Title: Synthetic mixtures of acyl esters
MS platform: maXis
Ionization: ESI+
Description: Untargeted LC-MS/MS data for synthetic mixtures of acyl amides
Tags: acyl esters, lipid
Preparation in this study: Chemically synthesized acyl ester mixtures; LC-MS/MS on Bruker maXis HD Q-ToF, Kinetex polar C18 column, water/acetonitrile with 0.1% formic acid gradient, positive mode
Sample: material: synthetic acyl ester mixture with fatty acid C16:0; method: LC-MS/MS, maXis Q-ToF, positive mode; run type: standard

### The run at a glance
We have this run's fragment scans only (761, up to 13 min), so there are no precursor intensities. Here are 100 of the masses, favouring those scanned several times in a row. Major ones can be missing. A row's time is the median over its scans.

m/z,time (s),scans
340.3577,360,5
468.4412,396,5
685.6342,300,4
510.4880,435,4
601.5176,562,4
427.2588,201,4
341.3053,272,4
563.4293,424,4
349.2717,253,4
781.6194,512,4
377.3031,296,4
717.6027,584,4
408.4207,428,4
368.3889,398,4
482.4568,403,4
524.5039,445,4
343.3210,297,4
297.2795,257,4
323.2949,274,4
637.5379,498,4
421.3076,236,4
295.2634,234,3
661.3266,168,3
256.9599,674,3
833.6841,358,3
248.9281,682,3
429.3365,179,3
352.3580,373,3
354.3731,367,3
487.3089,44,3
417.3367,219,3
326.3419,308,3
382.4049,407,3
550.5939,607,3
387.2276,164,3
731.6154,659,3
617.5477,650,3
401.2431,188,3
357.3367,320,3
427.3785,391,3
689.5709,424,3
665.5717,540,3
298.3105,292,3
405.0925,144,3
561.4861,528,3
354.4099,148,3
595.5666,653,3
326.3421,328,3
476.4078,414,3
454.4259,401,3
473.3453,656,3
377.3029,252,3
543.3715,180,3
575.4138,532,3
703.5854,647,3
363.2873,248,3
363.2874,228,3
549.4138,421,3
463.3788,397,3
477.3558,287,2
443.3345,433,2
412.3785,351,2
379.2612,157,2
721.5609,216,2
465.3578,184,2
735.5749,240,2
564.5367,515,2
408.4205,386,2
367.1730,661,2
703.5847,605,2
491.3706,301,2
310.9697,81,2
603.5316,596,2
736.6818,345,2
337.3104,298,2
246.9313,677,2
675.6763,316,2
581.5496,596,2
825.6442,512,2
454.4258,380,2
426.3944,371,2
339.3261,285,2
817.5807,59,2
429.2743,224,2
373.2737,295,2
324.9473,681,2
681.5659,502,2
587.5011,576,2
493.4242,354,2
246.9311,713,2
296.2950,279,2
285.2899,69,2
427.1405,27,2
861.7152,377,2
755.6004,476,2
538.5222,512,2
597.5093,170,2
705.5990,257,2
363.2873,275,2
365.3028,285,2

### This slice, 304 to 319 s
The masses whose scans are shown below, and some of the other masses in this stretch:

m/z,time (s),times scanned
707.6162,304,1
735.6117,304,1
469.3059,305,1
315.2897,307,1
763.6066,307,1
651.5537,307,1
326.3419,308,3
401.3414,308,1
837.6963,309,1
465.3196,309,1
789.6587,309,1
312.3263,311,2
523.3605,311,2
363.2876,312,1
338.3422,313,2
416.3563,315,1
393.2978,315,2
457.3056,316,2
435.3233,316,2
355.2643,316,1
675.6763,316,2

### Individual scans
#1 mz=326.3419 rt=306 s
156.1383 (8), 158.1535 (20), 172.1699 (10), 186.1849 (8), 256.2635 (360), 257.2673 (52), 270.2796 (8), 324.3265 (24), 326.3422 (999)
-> Ion formula C21H44NO+; adduct and structure open. Likely class: Fatty Acyls.
Peak assignments:
  326.3422 precursor
  256.2635 C16H34NO+ (loss of C5H10)
  158.1535 C9H20NO+

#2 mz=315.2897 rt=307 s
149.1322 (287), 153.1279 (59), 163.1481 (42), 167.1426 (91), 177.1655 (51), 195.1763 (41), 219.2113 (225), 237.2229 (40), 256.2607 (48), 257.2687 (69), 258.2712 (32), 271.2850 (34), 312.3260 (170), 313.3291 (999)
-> Likely formula C19H38O3 ([M+H]+, ion C19H39O3+). Some main peaks are unassigned, so the spectrum may be mixed.

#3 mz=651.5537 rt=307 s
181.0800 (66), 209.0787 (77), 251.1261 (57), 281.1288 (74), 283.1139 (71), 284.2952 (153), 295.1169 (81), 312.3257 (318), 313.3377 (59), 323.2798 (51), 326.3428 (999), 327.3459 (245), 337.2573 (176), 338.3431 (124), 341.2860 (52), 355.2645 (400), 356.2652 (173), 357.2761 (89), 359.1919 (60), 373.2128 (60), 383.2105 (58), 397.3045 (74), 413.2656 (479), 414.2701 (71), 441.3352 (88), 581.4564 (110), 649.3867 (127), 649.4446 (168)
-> Tentative composition C38H76NaO6+. This ion alone may not settle the call. Some main peaks are unassigned, so the spectrum may be mixed.

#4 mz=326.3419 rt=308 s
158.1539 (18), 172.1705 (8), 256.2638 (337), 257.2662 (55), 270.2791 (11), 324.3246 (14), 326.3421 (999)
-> Likely formula C21H43NO ([M+H]+, ion C21H44NO+). Likely class: Fatty Acyls.
Possible structures for C21H43NO [M+H]+ (probability):
  amylamine-C16:0, CCCCCCCCCCCCCCCC(=O)NCCCCC (0.16)
  N-(3-methylbutyl)hexadecanamide, CCCCCCCCCCCCCCCC(=O)NCCC(C)C (0.10)
  CCCCCCCCCCCCCCCC(=O)NCC(C)CC (in silico) (0.06)
  none of these (0.68)
Peak assignments:
  326.3421 precursor
  256.2638 C16H34NO+ (loss of C5H10)
  158.1539 C9H20NO+

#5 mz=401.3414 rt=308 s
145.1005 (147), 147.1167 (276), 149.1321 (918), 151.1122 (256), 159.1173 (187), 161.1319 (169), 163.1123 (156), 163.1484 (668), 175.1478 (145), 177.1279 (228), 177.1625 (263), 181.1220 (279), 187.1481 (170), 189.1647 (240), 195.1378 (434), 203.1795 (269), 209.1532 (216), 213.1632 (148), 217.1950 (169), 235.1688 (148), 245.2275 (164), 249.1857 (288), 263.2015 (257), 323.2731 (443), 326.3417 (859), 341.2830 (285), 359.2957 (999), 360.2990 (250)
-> Low-mass fragments fit 163.1484 C12H19+, 161.1319 C12H17+, 149.1321 C11H17+, 147.1167 C11H15+, 145.1005 C11H13+.

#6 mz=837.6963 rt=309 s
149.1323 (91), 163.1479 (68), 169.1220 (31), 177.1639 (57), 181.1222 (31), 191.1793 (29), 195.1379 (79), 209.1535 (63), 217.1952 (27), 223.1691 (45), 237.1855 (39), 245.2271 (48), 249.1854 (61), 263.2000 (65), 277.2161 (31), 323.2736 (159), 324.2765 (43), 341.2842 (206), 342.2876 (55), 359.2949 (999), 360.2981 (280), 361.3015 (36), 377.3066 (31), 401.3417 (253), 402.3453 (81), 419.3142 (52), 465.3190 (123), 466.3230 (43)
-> Tentative composition C54H93O6+.
Peak assignments:
  465.3190 C27H45O6+
  419.3142 C26H43O4+
  401.3417 C27H45O2+
  359.2949 C24H39O2+
  341.2842 C24H37O+
  323.2736 C24H35+
  263.2000 C17H27O2+
  249.1854 C16H25O2+
  245.2271 C18H29+
  223.1691 C14H23O2+
  209.1535 C13H21O2+
  195.1379 C12H19O2+
  177.1639 C13H21+
  163.1479 C12H19+
  149.1323 C11H17+

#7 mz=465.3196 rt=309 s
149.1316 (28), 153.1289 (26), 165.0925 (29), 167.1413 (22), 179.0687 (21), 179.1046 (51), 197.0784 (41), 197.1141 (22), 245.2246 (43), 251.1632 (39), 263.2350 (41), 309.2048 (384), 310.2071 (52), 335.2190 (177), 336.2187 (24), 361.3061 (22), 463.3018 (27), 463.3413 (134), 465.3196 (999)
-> Tentative composition C25H46NaO6+. A better scan would help confirm this.
Peak assignments:
  465.3196 precursor
  361.3061 C22H42NaO2+
  335.2190 C18H32NaO4+
  309.2048 C18H29O4+
  263.2350 C16H32NaO+
  251.1632 C15H23O3+
  197.1141 C9H18NaO3+
  197.0784 C8H14NaO4+
  179.1046 C9H16NaO2+
  167.1413 C9H20NaO+
  149.1316 C11H17+

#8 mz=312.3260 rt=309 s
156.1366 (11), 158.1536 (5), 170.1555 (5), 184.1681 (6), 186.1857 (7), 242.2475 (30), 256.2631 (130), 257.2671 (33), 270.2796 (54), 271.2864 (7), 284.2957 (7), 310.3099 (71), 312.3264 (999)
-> Ion formula C20H42NO+; adduct and structure open.
Peak assignments:
  312.3264 precursor
  270.2796 C17H36NO+ (loss of C3H6)
  256.2631 C16H34NO+ (loss of C4H8)
  242.2475 C15H32NO+ (loss of C5H10)
  186.1857 C11H24NO+

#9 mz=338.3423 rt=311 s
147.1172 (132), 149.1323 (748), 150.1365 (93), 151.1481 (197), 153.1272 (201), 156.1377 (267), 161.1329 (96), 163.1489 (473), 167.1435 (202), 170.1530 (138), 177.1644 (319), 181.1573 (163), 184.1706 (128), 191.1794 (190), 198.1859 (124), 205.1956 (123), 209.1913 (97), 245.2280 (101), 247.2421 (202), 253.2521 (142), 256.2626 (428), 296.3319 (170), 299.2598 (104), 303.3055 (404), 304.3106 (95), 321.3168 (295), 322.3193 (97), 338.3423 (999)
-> Likely formula C22H43NO ([M+H]+, ion C22H44NO+).
Peak assignments:
  338.3423 precursor
  256.2626 C16H34NO+ (loss of C6H10)
  253.2521 C17H33O+ (loss of C5H11N)
  198.1859 C12H24NO+
  177.1644 C13H21+
  170.1530 C10H20NO+
  167.1435 C11H19O+
  163.1489 C12H19+
  161.1329 C12H17+
  156.1377 C9H18NO+
  153.1272 C10H17O+
  151.1481 C11H19+
  149.1323 C11H17+
  147.1172 C11H15+

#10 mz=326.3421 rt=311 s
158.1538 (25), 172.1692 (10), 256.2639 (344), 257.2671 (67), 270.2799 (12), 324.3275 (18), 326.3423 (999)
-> Likely formula C21H43NO ([M+H]+, ion C21H44NO+). Likely class: Fatty Acyls.
Possible structures for C21H43NO [M+H]+ (probability):
  amylamine-C16:0, CCCCCCCCCCCCCCCC(=O)NCCCCC (0.16)
  N-(3-methylbutyl)hexadecanamide, CCCCCCCCCCCCCCCC(=O)NCCC(C)C (0.10)
  CCCCCCCCCCCCCCCC(=O)NCC(C)CC (in silico) (0.06)
  none of these (0.68)
Peak assignments:
  326.3423 precursor
  256.2639 C16H34NO+ (loss of C5H10)
  158.1538 C9H20NO+

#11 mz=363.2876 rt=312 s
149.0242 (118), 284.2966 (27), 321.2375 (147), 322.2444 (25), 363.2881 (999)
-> Tentative composition C21H40NaO3+. A better scan would help confirm this.

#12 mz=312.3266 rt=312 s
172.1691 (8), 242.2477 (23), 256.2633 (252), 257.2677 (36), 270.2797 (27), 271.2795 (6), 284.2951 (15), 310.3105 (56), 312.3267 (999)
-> Ion formula C20H42NO+; adduct and structure open.
Peak assignments:
  312.3267 precursor
  284.2951 C18H38NO+ (loss of C2H4)
  270.2797 C17H36NO+ (loss of C3H6)
  256.2633 C16H34NO+ (loss of C4H8)
  242.2477 C15H32NO+ (loss of C5H10)

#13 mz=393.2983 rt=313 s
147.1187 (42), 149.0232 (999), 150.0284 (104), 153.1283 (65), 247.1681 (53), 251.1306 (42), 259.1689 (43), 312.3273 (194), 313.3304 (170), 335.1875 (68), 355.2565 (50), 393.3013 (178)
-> Ion formula C22H42NaO4+; adduct and structure open. This ion alone may not settle the call.

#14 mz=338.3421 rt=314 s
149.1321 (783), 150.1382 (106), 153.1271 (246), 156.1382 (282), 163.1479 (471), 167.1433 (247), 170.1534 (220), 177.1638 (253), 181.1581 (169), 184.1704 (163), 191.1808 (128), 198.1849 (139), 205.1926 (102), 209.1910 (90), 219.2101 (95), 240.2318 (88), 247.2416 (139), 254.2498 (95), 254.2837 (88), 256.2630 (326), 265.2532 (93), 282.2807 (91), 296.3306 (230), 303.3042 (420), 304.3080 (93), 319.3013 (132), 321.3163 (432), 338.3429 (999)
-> Ion formula C22H44NO+; adduct and structure open.
Peak assignments:
  338.3429 precursor
  303.3042 C22H39+ (loss of H2O + NH3)
  296.3306 C20H42N+ (loss of C2H2O)
  265.2532 C18H33O+ (loss of C4H11N)
  256.2630 C16H34NO+ (loss of C6H10)
  254.2837 C17H36N+ (loss of C5H8O)
  240.2318 C15H30NO+ (loss of C7H14)
  198.1849 C12H24NO+
  181.1581 C12H21O+
  177.1638 C13H21+
  170.1534 C10H20NO+
  167.1433 C11H19O+
  163.1479 C12H19+
  156.1382 C9H18NO+
  153.1271 C10H17O+
  149.1321 C11H17+

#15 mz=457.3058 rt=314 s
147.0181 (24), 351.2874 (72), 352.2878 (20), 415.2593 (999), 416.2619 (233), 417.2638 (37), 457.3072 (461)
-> Candidate ion formulas, none certain: C23H47NaO5P+ 0.21.

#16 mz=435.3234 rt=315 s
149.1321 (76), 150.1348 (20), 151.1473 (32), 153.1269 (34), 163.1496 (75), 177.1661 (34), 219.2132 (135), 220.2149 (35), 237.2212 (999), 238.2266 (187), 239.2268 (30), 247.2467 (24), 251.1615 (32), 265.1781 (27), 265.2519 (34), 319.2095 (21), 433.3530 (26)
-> Candidate ion formulas, none certain: C25H43N2O4+ 0.09. Low-mass fragments fit 149.1321 C11H17+.

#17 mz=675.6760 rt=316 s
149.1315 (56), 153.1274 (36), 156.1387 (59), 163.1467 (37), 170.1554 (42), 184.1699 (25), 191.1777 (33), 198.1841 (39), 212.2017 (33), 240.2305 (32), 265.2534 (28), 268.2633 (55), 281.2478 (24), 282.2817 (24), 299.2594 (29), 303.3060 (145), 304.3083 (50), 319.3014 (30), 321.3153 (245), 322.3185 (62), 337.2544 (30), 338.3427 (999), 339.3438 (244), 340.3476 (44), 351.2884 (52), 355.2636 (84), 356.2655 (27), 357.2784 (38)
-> Appears at about the same time as scan 9, and the two masses fit one molecule, C22H43NO, as [M+H]+ there and [2M+H]+ here. That would make the ion C44H87N2O2+.

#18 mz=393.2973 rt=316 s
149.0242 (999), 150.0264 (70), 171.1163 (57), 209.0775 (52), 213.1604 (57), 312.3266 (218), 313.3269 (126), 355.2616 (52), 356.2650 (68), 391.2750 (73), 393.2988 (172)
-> Ion formula C22H42NaO4+; adduct and structure open. This ion alone may not settle the call.

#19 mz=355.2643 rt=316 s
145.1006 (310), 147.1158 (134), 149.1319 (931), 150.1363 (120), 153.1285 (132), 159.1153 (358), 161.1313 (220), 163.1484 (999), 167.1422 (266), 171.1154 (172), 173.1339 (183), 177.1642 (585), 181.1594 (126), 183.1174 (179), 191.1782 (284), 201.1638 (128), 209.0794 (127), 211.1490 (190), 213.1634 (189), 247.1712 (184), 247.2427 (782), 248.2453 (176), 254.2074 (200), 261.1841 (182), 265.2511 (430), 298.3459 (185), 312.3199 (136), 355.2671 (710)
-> Ion formula C24H35O2+; adduct and structure open.
Peak assignments:
  261.1841 C17H25O2+ (loss of C7H10)
  247.2427 C18H31+
  213.1634 C16H21+
  201.1638 C15H21+
  183.1174 C14H15+
  181.1594 C12H21O+
  177.1642 C13H21+
  167.1422 C11H19O+
  163.1484 C12H19+
  161.1313 C12H17+
  149.1319 C11H17+
  147.1158 C11H15+
  145.1006 C11H13+

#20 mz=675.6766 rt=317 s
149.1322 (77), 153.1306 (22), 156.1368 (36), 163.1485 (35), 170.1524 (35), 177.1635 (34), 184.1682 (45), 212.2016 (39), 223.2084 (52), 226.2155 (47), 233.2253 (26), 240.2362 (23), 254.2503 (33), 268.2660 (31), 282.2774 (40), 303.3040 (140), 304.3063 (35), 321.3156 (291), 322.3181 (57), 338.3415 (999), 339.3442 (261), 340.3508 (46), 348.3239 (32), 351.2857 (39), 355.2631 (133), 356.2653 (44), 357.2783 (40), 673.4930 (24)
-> Comes out with scan 9, and the two masses fit one molecule, C22H43NO, as [M+H]+ there and [2M+H]+ here. So this ion is probably C44H87N2O2+.
Peak assignments:
  338.3415 C22H44NO+
  321.3156 C22H41O+
  303.3040 C22H39+
  226.2155 C14H28NO+
  149.1322 C11H17+

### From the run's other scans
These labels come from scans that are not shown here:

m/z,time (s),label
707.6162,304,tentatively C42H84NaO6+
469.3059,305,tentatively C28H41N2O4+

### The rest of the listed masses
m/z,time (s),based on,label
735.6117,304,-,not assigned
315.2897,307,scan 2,probably C19H38O3 [M+H]+ (the spectrum may be mixed)
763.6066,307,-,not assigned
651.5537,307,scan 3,tentatively C38H76NaO6+ (the spectrum may be mixed)
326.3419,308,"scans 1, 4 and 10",probably C21H43NO [M+H]+
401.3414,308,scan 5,not assigned
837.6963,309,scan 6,tentatively C54H93O6+
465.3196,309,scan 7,tentatively C25H46NaO6+
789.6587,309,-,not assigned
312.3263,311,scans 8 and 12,C20H42NO+
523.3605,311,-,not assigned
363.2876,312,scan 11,tentatively C21H40NaO3+
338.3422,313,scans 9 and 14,probably C22H43NO [M+H]+
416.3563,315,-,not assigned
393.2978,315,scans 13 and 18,probably C22H42NaO4+
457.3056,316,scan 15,not assigned
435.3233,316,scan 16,not assigned
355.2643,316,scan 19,C24H35O2+
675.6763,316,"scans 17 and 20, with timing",probably [2M+H]+ of the molecule that gives 338.3422 (C22H43NO)

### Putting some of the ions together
- At 313 s, 2 masses probably come from one molecule, C22H43NO: 338.3422 [M+H]+ and 675.6763 [2M+H]+.